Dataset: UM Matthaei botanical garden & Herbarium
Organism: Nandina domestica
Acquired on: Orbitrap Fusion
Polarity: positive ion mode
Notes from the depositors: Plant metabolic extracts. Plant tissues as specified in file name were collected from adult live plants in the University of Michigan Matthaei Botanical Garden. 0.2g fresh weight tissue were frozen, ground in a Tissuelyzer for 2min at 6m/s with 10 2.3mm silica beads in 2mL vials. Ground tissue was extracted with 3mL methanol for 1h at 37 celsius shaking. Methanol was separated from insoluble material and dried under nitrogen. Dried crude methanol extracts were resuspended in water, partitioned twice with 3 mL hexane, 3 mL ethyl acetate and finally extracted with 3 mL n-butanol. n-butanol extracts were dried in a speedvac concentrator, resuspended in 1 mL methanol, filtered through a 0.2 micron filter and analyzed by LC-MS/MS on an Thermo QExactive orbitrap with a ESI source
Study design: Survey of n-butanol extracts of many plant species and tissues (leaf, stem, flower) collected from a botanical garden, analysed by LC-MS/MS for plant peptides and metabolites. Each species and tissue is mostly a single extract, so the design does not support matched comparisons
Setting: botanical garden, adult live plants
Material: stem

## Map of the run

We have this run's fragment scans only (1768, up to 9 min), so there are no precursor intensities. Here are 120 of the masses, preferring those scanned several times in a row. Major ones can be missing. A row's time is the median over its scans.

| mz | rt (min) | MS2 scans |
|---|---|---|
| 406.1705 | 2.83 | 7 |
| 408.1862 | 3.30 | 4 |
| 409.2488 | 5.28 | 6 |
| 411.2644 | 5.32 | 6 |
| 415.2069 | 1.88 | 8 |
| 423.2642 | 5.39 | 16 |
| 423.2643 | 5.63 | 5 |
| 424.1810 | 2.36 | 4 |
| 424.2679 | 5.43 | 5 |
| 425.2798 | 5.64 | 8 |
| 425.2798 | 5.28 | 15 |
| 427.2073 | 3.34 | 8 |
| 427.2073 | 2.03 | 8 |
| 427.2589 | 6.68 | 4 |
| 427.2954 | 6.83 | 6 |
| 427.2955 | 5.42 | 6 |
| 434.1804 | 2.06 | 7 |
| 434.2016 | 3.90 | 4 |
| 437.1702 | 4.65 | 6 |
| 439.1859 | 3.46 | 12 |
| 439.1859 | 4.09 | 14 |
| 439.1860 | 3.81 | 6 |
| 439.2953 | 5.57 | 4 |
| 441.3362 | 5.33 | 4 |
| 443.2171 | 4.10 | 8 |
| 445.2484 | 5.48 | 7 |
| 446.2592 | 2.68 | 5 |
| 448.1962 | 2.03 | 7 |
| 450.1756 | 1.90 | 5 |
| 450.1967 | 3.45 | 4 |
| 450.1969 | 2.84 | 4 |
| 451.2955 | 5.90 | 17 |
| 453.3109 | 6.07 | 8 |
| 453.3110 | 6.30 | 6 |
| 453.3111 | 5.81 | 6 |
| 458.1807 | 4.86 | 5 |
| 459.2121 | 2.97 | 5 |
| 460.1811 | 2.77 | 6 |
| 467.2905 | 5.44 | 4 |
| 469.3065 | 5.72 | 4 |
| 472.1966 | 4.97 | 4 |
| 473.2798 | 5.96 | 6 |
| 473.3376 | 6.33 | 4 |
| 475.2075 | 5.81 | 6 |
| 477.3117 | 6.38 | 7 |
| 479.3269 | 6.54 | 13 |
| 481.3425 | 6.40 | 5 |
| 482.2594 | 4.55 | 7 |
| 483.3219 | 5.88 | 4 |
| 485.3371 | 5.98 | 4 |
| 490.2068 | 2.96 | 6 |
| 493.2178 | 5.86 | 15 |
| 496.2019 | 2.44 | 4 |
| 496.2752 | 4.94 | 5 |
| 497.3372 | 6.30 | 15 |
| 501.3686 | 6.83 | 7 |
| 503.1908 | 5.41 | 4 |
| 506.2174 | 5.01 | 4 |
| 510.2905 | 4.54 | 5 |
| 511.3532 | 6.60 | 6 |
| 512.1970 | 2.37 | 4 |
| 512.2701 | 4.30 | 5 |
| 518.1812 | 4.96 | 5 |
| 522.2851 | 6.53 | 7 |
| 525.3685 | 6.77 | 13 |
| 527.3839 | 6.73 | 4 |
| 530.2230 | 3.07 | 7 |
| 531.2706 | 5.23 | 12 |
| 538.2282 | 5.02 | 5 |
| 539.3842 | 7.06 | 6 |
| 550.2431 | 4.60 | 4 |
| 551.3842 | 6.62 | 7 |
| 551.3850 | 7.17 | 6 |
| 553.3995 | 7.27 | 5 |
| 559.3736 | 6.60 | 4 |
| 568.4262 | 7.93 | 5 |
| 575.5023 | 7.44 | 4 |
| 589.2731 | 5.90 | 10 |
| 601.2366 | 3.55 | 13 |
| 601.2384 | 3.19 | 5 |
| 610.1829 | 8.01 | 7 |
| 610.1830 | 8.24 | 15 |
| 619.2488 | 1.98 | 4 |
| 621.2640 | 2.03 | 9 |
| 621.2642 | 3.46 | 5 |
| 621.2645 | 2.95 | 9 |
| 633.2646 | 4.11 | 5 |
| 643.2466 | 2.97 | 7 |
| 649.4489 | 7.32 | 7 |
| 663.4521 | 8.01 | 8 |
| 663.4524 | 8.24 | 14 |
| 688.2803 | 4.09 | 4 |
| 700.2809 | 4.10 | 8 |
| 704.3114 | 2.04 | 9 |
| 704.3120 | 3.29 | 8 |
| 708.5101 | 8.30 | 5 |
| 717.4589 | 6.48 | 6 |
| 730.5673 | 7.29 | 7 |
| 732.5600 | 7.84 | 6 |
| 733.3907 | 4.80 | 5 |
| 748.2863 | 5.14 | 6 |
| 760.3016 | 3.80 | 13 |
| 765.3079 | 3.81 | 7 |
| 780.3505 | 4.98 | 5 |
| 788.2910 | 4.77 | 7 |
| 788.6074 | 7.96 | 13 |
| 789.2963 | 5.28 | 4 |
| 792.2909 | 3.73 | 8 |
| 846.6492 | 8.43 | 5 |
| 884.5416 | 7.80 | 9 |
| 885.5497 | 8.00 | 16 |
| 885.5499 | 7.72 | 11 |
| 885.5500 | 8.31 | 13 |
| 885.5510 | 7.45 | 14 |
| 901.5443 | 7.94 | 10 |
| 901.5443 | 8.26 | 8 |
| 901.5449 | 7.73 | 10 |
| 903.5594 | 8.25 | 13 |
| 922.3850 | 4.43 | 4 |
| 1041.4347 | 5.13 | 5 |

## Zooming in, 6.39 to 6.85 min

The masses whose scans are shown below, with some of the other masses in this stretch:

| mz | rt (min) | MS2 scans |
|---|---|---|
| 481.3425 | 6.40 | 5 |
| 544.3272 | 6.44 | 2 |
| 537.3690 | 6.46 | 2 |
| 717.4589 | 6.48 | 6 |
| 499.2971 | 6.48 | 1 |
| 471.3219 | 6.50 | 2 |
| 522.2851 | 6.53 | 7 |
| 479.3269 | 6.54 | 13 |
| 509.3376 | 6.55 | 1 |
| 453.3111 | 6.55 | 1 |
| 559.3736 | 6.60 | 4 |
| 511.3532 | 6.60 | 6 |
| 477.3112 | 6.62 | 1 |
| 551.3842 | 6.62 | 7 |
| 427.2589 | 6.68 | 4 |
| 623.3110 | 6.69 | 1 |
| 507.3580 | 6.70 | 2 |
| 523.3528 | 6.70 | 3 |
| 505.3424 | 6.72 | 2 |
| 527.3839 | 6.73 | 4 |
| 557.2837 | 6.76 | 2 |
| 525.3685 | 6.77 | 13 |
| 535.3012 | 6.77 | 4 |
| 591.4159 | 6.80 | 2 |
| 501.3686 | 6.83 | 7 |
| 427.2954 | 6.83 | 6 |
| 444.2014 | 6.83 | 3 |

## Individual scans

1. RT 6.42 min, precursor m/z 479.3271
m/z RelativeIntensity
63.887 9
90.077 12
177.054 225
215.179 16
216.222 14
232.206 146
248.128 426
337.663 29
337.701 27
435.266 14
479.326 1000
Best ion formula, uncertain: C30H43N2O3+. This ion alone may not settle the call. Confidence 0.75.

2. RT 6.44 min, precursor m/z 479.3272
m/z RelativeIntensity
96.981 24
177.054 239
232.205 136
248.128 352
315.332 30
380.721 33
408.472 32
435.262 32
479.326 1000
Best ion formula, uncertain: C30H43N2O3+. This ion alone may not settle the call. Confidence 0.64.

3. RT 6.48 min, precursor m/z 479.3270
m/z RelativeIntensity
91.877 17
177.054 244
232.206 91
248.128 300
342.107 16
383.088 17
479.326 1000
Best ion formula, uncertain: C30H43N2O3+. This ion alone may not settle the call. Confidence 0.77.

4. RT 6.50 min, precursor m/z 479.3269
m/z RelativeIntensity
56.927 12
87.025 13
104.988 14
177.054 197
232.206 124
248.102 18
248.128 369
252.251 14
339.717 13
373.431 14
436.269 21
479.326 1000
Best ion formula, uncertain: C30H43N2O3+. This ion alone may not settle the call. Confidence 0.77.

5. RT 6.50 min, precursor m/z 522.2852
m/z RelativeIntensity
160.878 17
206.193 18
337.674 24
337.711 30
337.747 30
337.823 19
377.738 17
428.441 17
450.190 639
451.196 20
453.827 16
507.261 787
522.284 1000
Ranked ion formulas (unconfirmed): C31H40NO6+, score 0.52.

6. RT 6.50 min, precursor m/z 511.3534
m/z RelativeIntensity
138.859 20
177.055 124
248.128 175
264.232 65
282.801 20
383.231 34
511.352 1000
Assigned product ions: 264.232 C17H30NO+, 248.128 C14H18NO3+. Best ion formula, uncertain: C31H47N2O4+. Confidence 0.57.

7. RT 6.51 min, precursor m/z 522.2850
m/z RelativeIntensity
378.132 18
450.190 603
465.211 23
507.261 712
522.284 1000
Ranked ion formulas (unconfirmed): C31H40NO6+, score 0.81. The first would be C31H39NO6 as [M+H]+.

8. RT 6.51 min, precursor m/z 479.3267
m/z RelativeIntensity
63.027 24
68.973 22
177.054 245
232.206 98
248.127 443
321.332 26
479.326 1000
Best ion formula, uncertain: C30H43N2O3+. This ion alone may not settle the call. Confidence 0.79.

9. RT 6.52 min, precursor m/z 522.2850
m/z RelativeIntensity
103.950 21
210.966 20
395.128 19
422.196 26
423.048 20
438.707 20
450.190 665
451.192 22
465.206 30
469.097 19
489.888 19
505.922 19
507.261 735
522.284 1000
Ranked ion formulas (unconfirmed): C31H40NO6+, score 0.61.

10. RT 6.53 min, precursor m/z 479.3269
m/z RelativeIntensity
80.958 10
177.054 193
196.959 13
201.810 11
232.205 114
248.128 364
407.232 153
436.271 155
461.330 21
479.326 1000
Best ion formula, uncertain: C30H43N2O3+. This ion alone may not settle the call. Confidence 0.76.

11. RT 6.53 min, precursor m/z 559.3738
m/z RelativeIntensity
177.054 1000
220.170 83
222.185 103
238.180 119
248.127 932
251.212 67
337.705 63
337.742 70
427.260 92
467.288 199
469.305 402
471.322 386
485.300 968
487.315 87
Fragment formulas: 485.300 C28H41N2O5+, 469.305 C28H41N2O4+, 248.127 C14H18NO3+. Best ion formula, uncertain: C32H51N2O6+. Confidence 0.64.

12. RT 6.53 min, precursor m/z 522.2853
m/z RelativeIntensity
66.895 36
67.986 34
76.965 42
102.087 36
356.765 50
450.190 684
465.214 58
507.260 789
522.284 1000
Ranked ion formulas (unconfirmed): C31H40NO6+, score 0.27.

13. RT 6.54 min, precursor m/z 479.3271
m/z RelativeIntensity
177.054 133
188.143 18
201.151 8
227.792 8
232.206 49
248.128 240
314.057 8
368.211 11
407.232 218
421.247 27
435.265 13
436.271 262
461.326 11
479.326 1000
Best ion formula, uncertain: C30H43N2O3+. This ion alone may not settle the call. Confidence 0.77.

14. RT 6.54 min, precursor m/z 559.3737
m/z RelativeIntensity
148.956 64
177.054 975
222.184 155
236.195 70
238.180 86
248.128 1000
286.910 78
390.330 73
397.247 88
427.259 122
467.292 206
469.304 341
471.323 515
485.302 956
Fragment formulas: 485.302 C28H41N2O5+, 471.323 C28H43N2O4+, 248.128 C14H18NO3+, 222.184 C14H24NO+. Best ion formula, uncertain: C32H51N2O6+. Confidence 0.64.

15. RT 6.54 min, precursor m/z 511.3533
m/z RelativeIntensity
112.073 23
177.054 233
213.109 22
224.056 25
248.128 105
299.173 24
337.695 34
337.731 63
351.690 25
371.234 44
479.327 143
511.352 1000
Assigned product ions: 479.327 C30H43N2O3+, 248.128 C14H18NO3+. Best ion formula, uncertain: C31H47N2O4+. Confidence 0.71.

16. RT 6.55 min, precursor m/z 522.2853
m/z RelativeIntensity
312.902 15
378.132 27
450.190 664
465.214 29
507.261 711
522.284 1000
Ranked ion formulas (unconfirmed): C31H40NO6+, score 0.60. The first would be C31H39NO6 as [M+H]+.

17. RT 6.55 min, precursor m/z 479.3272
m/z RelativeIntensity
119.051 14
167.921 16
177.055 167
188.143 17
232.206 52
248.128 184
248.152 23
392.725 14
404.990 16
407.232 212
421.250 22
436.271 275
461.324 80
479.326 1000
Ranked ion formulas (unconfirmed): C30H43N2O3+, score 0.27.

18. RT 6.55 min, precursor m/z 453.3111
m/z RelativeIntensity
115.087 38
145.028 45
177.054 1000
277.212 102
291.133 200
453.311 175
Best ion formula, uncertain: C28H41N2O3+. This ion alone may not settle the call. Confidence 0.76.

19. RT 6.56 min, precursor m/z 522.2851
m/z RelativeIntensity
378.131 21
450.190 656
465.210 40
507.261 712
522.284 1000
Ranked ion formulas (unconfirmed): C31H40NO6+, score 0.47.

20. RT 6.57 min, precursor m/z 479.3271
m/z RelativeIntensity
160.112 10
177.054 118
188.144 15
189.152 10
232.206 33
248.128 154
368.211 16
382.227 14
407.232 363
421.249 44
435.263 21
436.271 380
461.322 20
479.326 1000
Ranked ion formulas (unconfirmed): C30H43N2O3+, score 0.35.

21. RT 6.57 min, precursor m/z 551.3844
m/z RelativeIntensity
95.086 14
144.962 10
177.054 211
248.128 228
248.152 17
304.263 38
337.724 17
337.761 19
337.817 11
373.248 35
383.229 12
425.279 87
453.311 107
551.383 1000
Ranked ion formulas (unconfirmed): C34H51N2O4+, score 0.55. Assuming C34H51N2O4+: peaks explained: 453.311 C28H41N2O3+, 425.279 C26H37N2O3+, 304.263 C20H34NO+, 248.128 C14H18NO3+.

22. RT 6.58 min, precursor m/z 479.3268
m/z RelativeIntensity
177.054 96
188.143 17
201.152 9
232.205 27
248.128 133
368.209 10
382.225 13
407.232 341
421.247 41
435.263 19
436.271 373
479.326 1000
Ranked ion formulas (unconfirmed): C30H43N2O3+, score 0.79. The first would be C30H42N2O3 as [M+H]+. Assuming C30H43N2O3+: fragments: 421.247 C26H33N2O3+, 407.232 C25H31N2O3+, 248.128 C14H18NO3+.

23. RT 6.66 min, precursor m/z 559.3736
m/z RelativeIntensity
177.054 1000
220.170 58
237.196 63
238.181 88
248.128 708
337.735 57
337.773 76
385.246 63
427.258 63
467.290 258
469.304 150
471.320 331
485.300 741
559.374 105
Fragment formulas: 485.300 C28H41N2O5+, 471.320 C28H43N2O4+, 469.304 C28H41N2O4+, 248.128 C14H18NO3+. Best ion formula, uncertain: C32H51N2O6+. Confidence 0.64.

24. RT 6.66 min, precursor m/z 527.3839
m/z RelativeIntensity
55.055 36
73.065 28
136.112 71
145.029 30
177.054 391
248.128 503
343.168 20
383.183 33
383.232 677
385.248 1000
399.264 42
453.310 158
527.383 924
Best ion formula, uncertain: C32H51N2O4+. This ion alone may not settle the call. Confidence 0.60.

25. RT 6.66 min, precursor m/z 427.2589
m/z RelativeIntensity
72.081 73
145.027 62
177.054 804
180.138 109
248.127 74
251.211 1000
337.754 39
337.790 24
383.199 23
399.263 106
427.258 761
Fragments: 399.263 C24H35N2O3+, 251.211 C15H27N2O+, 180.138 C11H18NO+. Likely formula C25H34N2O4 ([M+H]+, ion C25H35N2O4+). Confidence 0.95.
Possible structures for C25H34N2O4 [M+H]+ (probability):
COc1cc(C=CC(=O)NCCCCNC(=O)C23CC4CC(CC(C4)C2)C3)ccc1O (in silico), p=10%
not listed, p=90%

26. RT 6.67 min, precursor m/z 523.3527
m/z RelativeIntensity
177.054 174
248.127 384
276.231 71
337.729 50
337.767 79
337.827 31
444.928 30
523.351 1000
Best ion formula, uncertain: C32H47N2O4+. Confidence 0.67.

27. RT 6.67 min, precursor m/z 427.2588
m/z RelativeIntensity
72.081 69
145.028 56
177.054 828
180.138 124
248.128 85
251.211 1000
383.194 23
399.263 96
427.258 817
Fragment formulas: 399.263 C24H35N2O3+, 251.211 C15H27N2O+, 248.128 C14H18NO3+, 180.138 C11H18NO+. Likely formula C25H34N2O4 ([M+H]+, ion C25H35N2O4+). Confidence 0.95.
Possible structures for C25H34N2O4 [M+H]+ (probability):
COc1cc(C=CC(=O)NCCCCNC(=O)C23CC4CC(CC(C4)C2)C3)ccc1O (in silico), p=10%
not listed, p=90%

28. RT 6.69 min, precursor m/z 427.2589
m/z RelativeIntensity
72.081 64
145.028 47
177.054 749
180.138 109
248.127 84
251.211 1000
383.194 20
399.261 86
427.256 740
Assigned product ions: 251.211 C15H27N2O+, 248.127 C14H18NO3+, 180.138 C11H18NO+, 72.081 C4H10N+. Likely formula C25H34N2O4 ([M+H]+, ion C25H35N2O4+). Confidence 0.95.
Possible structures for C25H34N2O4 [M+H]+ (probability):
COc1cc(C=CC(=O)NCCCCNC(=O)C23CC4CC(CC(C4)C2)C3)ccc1O (in silico), p=10%
not listed, p=90%

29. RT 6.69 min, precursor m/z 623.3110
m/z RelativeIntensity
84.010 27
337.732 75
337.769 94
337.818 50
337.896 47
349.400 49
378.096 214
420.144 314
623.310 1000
[M+H]+ of C38H42N2O6; best candidate, uncertain: Tetrandrine, COc1ccc2cc1Oc1ccc(cc1)CC1c3cc(c(OC)cc3CCN1C)Oc1c(OC)c(OC)cc3c1C(C2)N(C)CC3. Confidence 0.53.
Possible structures for C38H42N2O6 [M+H]+ (probability):
Tetrandrine, COc1ccc2cc1Oc1ccc(cc1)CC1c3cc(c(OC)cc3CCN1C)Oc1c(OC)c(OC)cc3c1C(C2)N(C)CC3, p=53%
COc1cc2ccc1Oc1ccc(cc1)CC1c3cc(c(OC)cc3CCN1C)Oc1c(OC)c(OC)cc3c1C(C2)N(C)CC3, p=3%
not listed, p=44%

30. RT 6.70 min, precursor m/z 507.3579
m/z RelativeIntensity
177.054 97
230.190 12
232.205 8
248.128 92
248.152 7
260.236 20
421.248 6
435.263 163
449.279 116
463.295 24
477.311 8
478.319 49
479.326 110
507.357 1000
Best ion formula, uncertain: C32H47N2O3+. This ion alone may not settle the call. Confidence 0.78.

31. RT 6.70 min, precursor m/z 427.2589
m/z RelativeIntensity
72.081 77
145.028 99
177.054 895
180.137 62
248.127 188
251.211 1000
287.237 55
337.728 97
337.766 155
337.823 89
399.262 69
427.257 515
Assigned product ions: 251.211 C15H27N2O+, 248.127 C14H18NO3+, 145.028 C9H5O2+, 72.081 C4H10N+. Likely formula C25H34N2O4 ([M+H]+, ion C25H35N2O4+). Confidence 0.95. Class: Cinnamic acids and derivatives.
Possible structures for C25H34N2O4 [M+H]+ (probability):
COc1cc(C=CC(=O)NCCCCNC(=O)C23CC4CC(CC(C4)C2)C3)ccc1O (in silico), p=10%
not listed, p=90%

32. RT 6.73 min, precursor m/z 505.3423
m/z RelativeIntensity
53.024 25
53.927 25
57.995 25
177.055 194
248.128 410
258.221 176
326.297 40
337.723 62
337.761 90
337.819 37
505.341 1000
Peaks explained: 258.221 C18H28N+, 248.128 C14H18NO3+. Best ion formula, uncertain: C32H45N2O3+. Confidence 0.51.

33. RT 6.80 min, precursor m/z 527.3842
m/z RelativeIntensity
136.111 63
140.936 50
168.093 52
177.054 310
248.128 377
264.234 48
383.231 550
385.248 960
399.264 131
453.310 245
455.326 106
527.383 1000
Best ion formula, uncertain: C32H51N2O4+. This ion alone may not settle the call. Confidence 0.55.

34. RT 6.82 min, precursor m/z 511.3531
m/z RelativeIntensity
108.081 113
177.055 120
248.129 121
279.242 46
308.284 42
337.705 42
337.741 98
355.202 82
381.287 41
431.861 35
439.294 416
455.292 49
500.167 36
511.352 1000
Ranked ion formulas (unconfirmed): C31H47N2O4+, score 0.22. Neutral losses: C4H8 to 455.292.

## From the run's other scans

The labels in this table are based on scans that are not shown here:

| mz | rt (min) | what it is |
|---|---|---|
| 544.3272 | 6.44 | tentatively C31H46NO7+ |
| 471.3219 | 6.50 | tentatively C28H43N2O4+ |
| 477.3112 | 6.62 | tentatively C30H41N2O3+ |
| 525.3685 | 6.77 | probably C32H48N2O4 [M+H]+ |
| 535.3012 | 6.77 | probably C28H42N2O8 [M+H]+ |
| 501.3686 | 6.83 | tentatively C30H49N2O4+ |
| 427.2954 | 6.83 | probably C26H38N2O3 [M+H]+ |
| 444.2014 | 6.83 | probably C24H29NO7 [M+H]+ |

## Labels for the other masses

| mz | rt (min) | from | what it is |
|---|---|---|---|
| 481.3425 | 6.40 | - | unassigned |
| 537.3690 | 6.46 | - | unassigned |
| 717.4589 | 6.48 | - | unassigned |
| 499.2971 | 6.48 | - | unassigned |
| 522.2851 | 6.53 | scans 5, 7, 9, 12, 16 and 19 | unassigned |
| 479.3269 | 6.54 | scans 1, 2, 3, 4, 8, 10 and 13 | tentatively C30H43N2O3+ |
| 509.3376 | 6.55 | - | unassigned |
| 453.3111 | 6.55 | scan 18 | tentatively C28H41N2O3+ |
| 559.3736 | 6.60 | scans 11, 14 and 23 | tentatively C32H51N2O6+ |
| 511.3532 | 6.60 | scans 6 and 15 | tentatively C31H47N2O4+ |
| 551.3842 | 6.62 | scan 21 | unassigned |
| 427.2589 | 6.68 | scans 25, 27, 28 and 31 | probably C25H34N2O4 [M+H]+ |
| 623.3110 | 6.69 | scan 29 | tentatively Tetrandrine, C38H42N2O6 [M+H]+ |
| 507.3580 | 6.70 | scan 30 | tentatively C32H47N2O3+ |
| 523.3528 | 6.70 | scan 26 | tentatively C32H47N2O4+ |
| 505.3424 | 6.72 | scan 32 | tentatively C32H45N2O3+ |
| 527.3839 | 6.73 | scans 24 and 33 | tentatively C32H51N2O4+ |
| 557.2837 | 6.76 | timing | probably [M+Na]+ of the molecule that gives 535.3012 (C28H42N2O8) |
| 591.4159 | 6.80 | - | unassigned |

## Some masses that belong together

- At 6.77 min, 2 masses probably come from one molecule, C28H42N2O8: 535.3012 [M+H]+ and 557.2837 [M+Na]+.